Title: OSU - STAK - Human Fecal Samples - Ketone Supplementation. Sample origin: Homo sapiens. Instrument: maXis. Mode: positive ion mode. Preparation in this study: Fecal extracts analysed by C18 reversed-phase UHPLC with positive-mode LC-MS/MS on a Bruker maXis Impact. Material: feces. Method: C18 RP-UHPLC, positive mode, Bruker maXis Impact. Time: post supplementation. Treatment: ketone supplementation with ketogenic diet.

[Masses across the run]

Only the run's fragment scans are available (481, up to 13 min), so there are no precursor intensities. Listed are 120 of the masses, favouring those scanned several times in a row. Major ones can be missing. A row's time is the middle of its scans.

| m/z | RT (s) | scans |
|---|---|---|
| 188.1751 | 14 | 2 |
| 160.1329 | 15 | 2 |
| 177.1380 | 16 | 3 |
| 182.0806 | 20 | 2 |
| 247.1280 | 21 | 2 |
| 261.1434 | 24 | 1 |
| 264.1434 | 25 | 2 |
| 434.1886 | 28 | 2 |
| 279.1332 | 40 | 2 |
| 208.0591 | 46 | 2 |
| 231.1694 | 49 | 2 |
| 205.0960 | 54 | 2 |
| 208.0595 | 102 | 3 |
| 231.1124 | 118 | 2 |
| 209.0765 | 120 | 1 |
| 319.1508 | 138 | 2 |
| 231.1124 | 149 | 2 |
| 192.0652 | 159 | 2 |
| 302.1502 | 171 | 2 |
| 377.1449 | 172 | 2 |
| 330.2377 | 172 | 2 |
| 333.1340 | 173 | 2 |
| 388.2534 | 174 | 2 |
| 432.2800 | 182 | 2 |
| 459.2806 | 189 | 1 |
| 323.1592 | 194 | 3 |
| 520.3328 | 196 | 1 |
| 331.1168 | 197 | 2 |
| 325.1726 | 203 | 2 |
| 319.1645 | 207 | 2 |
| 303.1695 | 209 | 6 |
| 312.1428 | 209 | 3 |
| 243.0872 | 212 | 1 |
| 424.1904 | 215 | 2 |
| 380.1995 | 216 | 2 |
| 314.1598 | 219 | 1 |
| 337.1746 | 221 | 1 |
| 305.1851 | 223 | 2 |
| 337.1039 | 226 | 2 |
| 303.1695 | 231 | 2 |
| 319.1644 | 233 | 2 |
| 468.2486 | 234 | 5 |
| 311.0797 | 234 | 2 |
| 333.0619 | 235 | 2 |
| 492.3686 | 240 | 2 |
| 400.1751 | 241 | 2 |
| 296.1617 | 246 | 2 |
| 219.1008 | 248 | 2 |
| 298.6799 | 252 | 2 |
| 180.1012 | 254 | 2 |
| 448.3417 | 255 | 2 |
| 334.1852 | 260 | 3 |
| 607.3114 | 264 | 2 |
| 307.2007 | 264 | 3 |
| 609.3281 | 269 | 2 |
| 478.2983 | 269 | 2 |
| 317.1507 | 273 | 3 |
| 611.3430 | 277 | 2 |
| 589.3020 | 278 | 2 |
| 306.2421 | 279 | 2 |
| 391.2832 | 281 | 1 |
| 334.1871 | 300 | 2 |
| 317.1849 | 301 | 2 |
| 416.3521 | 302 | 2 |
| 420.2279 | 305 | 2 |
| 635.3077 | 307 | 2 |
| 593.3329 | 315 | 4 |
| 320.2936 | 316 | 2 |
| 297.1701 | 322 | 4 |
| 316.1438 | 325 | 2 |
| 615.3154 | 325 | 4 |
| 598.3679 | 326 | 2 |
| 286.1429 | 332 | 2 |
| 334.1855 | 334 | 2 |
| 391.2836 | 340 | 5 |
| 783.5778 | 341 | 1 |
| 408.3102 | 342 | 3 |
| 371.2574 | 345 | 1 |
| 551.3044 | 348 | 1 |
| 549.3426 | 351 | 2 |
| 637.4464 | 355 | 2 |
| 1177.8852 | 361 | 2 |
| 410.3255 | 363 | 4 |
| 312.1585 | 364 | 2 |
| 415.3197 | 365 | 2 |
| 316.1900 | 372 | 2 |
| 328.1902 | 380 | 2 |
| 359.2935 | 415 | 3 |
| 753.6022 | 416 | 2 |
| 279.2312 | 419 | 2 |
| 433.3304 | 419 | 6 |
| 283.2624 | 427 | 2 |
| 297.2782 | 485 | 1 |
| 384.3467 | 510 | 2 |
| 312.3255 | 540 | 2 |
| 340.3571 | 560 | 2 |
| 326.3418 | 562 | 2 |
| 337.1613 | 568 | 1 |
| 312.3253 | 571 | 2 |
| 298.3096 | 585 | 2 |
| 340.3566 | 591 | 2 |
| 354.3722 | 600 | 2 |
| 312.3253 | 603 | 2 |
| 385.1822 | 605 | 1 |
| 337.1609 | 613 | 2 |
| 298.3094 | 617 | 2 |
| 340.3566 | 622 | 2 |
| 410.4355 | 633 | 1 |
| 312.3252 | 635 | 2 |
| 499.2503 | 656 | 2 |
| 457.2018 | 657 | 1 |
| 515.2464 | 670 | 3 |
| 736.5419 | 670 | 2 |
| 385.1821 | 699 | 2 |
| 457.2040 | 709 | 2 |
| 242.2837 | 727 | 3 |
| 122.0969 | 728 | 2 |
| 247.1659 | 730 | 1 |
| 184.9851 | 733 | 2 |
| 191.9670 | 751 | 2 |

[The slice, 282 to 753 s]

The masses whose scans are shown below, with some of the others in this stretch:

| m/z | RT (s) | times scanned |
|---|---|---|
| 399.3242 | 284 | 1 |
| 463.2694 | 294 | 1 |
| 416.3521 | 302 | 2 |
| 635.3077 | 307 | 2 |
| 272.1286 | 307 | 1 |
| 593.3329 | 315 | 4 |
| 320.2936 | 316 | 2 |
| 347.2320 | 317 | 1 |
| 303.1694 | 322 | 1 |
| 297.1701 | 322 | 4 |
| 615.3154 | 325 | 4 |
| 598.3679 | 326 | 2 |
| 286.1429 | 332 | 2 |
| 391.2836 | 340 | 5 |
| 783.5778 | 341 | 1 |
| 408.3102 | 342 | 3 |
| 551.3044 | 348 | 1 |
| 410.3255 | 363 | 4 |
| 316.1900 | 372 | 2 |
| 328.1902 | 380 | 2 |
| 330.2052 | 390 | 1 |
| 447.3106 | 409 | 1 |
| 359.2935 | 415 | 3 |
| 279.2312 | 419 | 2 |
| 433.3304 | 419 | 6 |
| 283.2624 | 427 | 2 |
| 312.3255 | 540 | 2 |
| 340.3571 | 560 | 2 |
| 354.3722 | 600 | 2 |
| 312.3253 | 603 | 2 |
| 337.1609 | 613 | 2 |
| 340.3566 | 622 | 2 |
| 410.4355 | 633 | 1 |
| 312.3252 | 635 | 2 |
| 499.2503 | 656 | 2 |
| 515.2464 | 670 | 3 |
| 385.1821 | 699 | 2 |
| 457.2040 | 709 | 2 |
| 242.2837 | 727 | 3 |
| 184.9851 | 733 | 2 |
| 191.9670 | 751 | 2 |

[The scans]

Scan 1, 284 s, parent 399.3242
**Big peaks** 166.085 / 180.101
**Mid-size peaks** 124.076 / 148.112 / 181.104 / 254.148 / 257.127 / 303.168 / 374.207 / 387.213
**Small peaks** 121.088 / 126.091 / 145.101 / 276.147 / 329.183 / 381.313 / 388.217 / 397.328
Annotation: By mass alone: 148.112 C10H14N+, 145.101 C11H13+, 126.091 C7H12NO+, 124.076 C7H10NO+.

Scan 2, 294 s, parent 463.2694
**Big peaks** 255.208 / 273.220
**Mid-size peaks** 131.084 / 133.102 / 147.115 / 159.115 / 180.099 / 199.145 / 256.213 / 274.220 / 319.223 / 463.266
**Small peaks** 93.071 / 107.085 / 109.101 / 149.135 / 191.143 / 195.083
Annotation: By mass alone: 109.101 C8H13+, 107.085 C8H11+.

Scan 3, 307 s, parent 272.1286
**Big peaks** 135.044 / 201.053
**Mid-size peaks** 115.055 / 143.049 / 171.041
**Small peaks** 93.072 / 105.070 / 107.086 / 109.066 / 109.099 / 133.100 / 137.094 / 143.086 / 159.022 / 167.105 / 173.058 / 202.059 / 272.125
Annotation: By mass alone: 143.086 C11H11+, 115.055 C9H7+, 107.086 C8H11+, 105.070 C8H9+.

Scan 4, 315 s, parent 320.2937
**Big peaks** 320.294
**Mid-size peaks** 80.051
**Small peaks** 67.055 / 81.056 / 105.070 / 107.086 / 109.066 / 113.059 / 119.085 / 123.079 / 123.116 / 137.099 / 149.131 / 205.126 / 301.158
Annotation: Ion formula C21H38NO+; adduct and structure open. This scan alone may not settle the call.

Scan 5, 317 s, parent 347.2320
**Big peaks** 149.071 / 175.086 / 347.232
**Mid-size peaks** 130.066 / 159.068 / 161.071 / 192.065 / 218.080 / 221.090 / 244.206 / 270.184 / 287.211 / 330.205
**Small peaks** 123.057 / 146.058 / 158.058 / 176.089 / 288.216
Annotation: Ion C20H31N2O3+, likely [M+H]+ of C20H30N2O3; structure open. (p = 0.88).
Assigned peaks: m/z 347.232 precursor | m/z 330.205 C20H28NO3+ (loss of NH3) | m/z 287.211 C18H27N2O+ (loss of C2H4O2) | m/z 270.184 C18H24NO+ (loss of C2H7NO2) | m/z 244.206 C17H26N+ | m/z 192.065 C10H10NO3+ | m/z 175.086 C10H11N2O+ | m/z 161.071 C9H9N2O+ | m/z 159.068 C10H9NO+• | m/z 149.071 C8H9N2O+ | m/z 130.066 C9H8N+

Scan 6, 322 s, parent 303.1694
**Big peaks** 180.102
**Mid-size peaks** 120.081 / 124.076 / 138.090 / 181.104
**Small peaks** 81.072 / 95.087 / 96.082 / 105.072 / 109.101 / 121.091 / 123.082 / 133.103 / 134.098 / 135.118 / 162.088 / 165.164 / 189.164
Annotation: Ion formula probably C17H23N2O3+. (p = 0.53).
Assigned peaks: m/z 180.102 C10H14NO2+ | m/z 124.076 C7H10NO+ | m/z 120.081 C8H10N+ | m/z 109.101 C8H13+

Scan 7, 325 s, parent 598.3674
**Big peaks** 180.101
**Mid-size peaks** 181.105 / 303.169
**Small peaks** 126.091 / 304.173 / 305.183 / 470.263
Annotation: Ion formula probably C33H49N4O6+. The selected precursor is its M+1 isotope peak. (p = 0.74)

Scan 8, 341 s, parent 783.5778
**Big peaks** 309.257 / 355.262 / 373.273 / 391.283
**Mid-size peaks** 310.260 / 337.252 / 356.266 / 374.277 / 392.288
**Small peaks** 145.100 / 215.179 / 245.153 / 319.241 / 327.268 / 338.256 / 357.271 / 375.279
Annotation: Ion formula probably C48H79O8+. This scan alone may not settle the call. (p = 0.80).
Assigned peaks: m/z 391.283 C24H39O4+ | m/z 373.273 C24H37O3+ | m/z 355.262 C24H35O2+ | m/z 337.252 C24H33O+ | m/z 309.257 C23H33+

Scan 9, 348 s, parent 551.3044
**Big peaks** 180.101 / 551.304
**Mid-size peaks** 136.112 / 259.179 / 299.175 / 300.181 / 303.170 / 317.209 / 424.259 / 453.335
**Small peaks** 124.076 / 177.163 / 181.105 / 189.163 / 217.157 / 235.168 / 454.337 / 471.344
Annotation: Ion formula probably C30H47O7S+. This scan alone may not settle the call.

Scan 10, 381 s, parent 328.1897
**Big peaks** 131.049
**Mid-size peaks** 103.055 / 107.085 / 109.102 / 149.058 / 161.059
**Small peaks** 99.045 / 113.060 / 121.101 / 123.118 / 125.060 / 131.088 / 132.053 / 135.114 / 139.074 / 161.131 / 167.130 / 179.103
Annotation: Ion formula C20H26NO3+; adduct and structure open. (p = 0.98). Likely class: Benzodioxoles. This scan alone may not settle the call.
Assigned peaks: m/z 161.059 C10H9O2+ | m/z 131.049 C9H7O+ | m/z 125.060 C7H9O2+ | m/z 121.101 C9H13+ | m/z 113.060 C6H9O2+ | m/z 109.102 C8H13+ | m/z 107.085 C8H11+ | m/z 99.045 C5H7O2+

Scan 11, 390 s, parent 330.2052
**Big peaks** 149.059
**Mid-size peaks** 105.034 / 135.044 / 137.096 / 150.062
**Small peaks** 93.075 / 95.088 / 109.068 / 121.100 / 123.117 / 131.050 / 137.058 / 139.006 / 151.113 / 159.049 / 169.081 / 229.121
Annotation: Ion formula C20H28NO3+; adduct and structure open. This scan alone may not settle the call. (p = 0.98).
Assigned peaks: m/z 229.121 C15H17O2+ | m/z 151.113 C10H15O+ | m/z 149.059 C9H9O2+ | m/z 137.096 C9H13O+ | m/z 135.044 C8H7O2+ | m/z 123.117 C9H15+ | m/z 105.034 C7H5O+

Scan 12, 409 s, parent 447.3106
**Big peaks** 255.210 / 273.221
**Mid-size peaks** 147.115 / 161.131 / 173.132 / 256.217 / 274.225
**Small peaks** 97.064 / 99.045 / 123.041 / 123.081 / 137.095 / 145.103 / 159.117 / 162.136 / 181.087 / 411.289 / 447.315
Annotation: By mass alone: 173.132 C13H17+, 159.117 C12H15+, 123.081 C8H11O+, 99.045 C5H7O2+.

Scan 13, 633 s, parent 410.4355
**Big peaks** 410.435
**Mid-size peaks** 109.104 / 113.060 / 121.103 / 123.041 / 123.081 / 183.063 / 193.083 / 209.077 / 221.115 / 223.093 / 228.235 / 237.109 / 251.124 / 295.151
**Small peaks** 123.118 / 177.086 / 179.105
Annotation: By mass alone: 123.081 C8H11O+, 113.060 C6H9O2+.

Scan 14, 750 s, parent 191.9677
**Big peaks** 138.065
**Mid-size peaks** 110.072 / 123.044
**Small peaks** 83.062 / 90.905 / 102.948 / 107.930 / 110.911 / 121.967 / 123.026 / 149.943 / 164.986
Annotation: Unknown.

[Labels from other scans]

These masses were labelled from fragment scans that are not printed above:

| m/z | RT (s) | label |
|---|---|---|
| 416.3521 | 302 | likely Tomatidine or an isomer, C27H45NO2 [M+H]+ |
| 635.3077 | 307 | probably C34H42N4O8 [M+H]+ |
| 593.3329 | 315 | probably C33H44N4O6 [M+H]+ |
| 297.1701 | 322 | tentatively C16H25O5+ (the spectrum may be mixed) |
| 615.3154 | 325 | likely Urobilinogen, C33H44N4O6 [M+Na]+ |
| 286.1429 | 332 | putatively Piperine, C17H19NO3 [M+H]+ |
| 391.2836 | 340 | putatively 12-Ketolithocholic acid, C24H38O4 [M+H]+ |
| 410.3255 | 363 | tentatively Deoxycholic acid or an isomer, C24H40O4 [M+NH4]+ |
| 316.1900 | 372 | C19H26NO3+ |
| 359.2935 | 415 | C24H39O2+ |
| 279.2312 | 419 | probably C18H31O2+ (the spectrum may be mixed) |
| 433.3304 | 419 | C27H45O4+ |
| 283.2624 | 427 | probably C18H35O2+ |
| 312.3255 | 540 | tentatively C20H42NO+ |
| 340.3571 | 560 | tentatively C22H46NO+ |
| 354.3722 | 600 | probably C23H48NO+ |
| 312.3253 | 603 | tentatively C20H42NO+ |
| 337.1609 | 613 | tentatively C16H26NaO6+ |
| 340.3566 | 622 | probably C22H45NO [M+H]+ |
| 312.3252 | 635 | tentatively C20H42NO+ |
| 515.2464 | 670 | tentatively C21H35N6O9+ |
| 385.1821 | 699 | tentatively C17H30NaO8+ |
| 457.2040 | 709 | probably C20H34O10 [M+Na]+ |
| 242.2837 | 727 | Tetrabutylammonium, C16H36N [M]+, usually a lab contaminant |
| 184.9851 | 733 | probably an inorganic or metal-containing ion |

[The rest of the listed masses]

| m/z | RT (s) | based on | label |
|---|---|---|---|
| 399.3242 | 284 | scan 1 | no label |
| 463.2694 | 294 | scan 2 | no label |
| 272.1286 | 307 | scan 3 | no label |
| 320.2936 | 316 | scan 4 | probably C21H38NO+ |
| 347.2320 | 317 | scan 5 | probably C20H30N2O3 [M+H]+ |
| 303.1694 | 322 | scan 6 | tentatively C17H23N2O3+ |
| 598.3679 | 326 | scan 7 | perhaps an isotope peak of C33H49N4O6+ |
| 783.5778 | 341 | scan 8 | tentatively C48H79O8+ |
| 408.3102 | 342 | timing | probably [M+NH4]+ of the molecule that gives 391.2836 (putatively 12-Ketolithocholic acid) |
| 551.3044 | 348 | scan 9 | tentatively C30H47O7S+ |
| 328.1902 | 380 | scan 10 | probably C20H26NO3+ |
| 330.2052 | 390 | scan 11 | probably C20H28NO3+ |
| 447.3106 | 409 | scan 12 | no label |
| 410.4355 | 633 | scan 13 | no label |
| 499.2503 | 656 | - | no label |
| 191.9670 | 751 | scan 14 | no label |

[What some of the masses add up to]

- At 340 s, 2 masses probably come from one molecule, putatively 12-Ketolithocholic acid (C24H38O4): 391.2836 [M+H]+ and 408.3102 [M+NH4]+.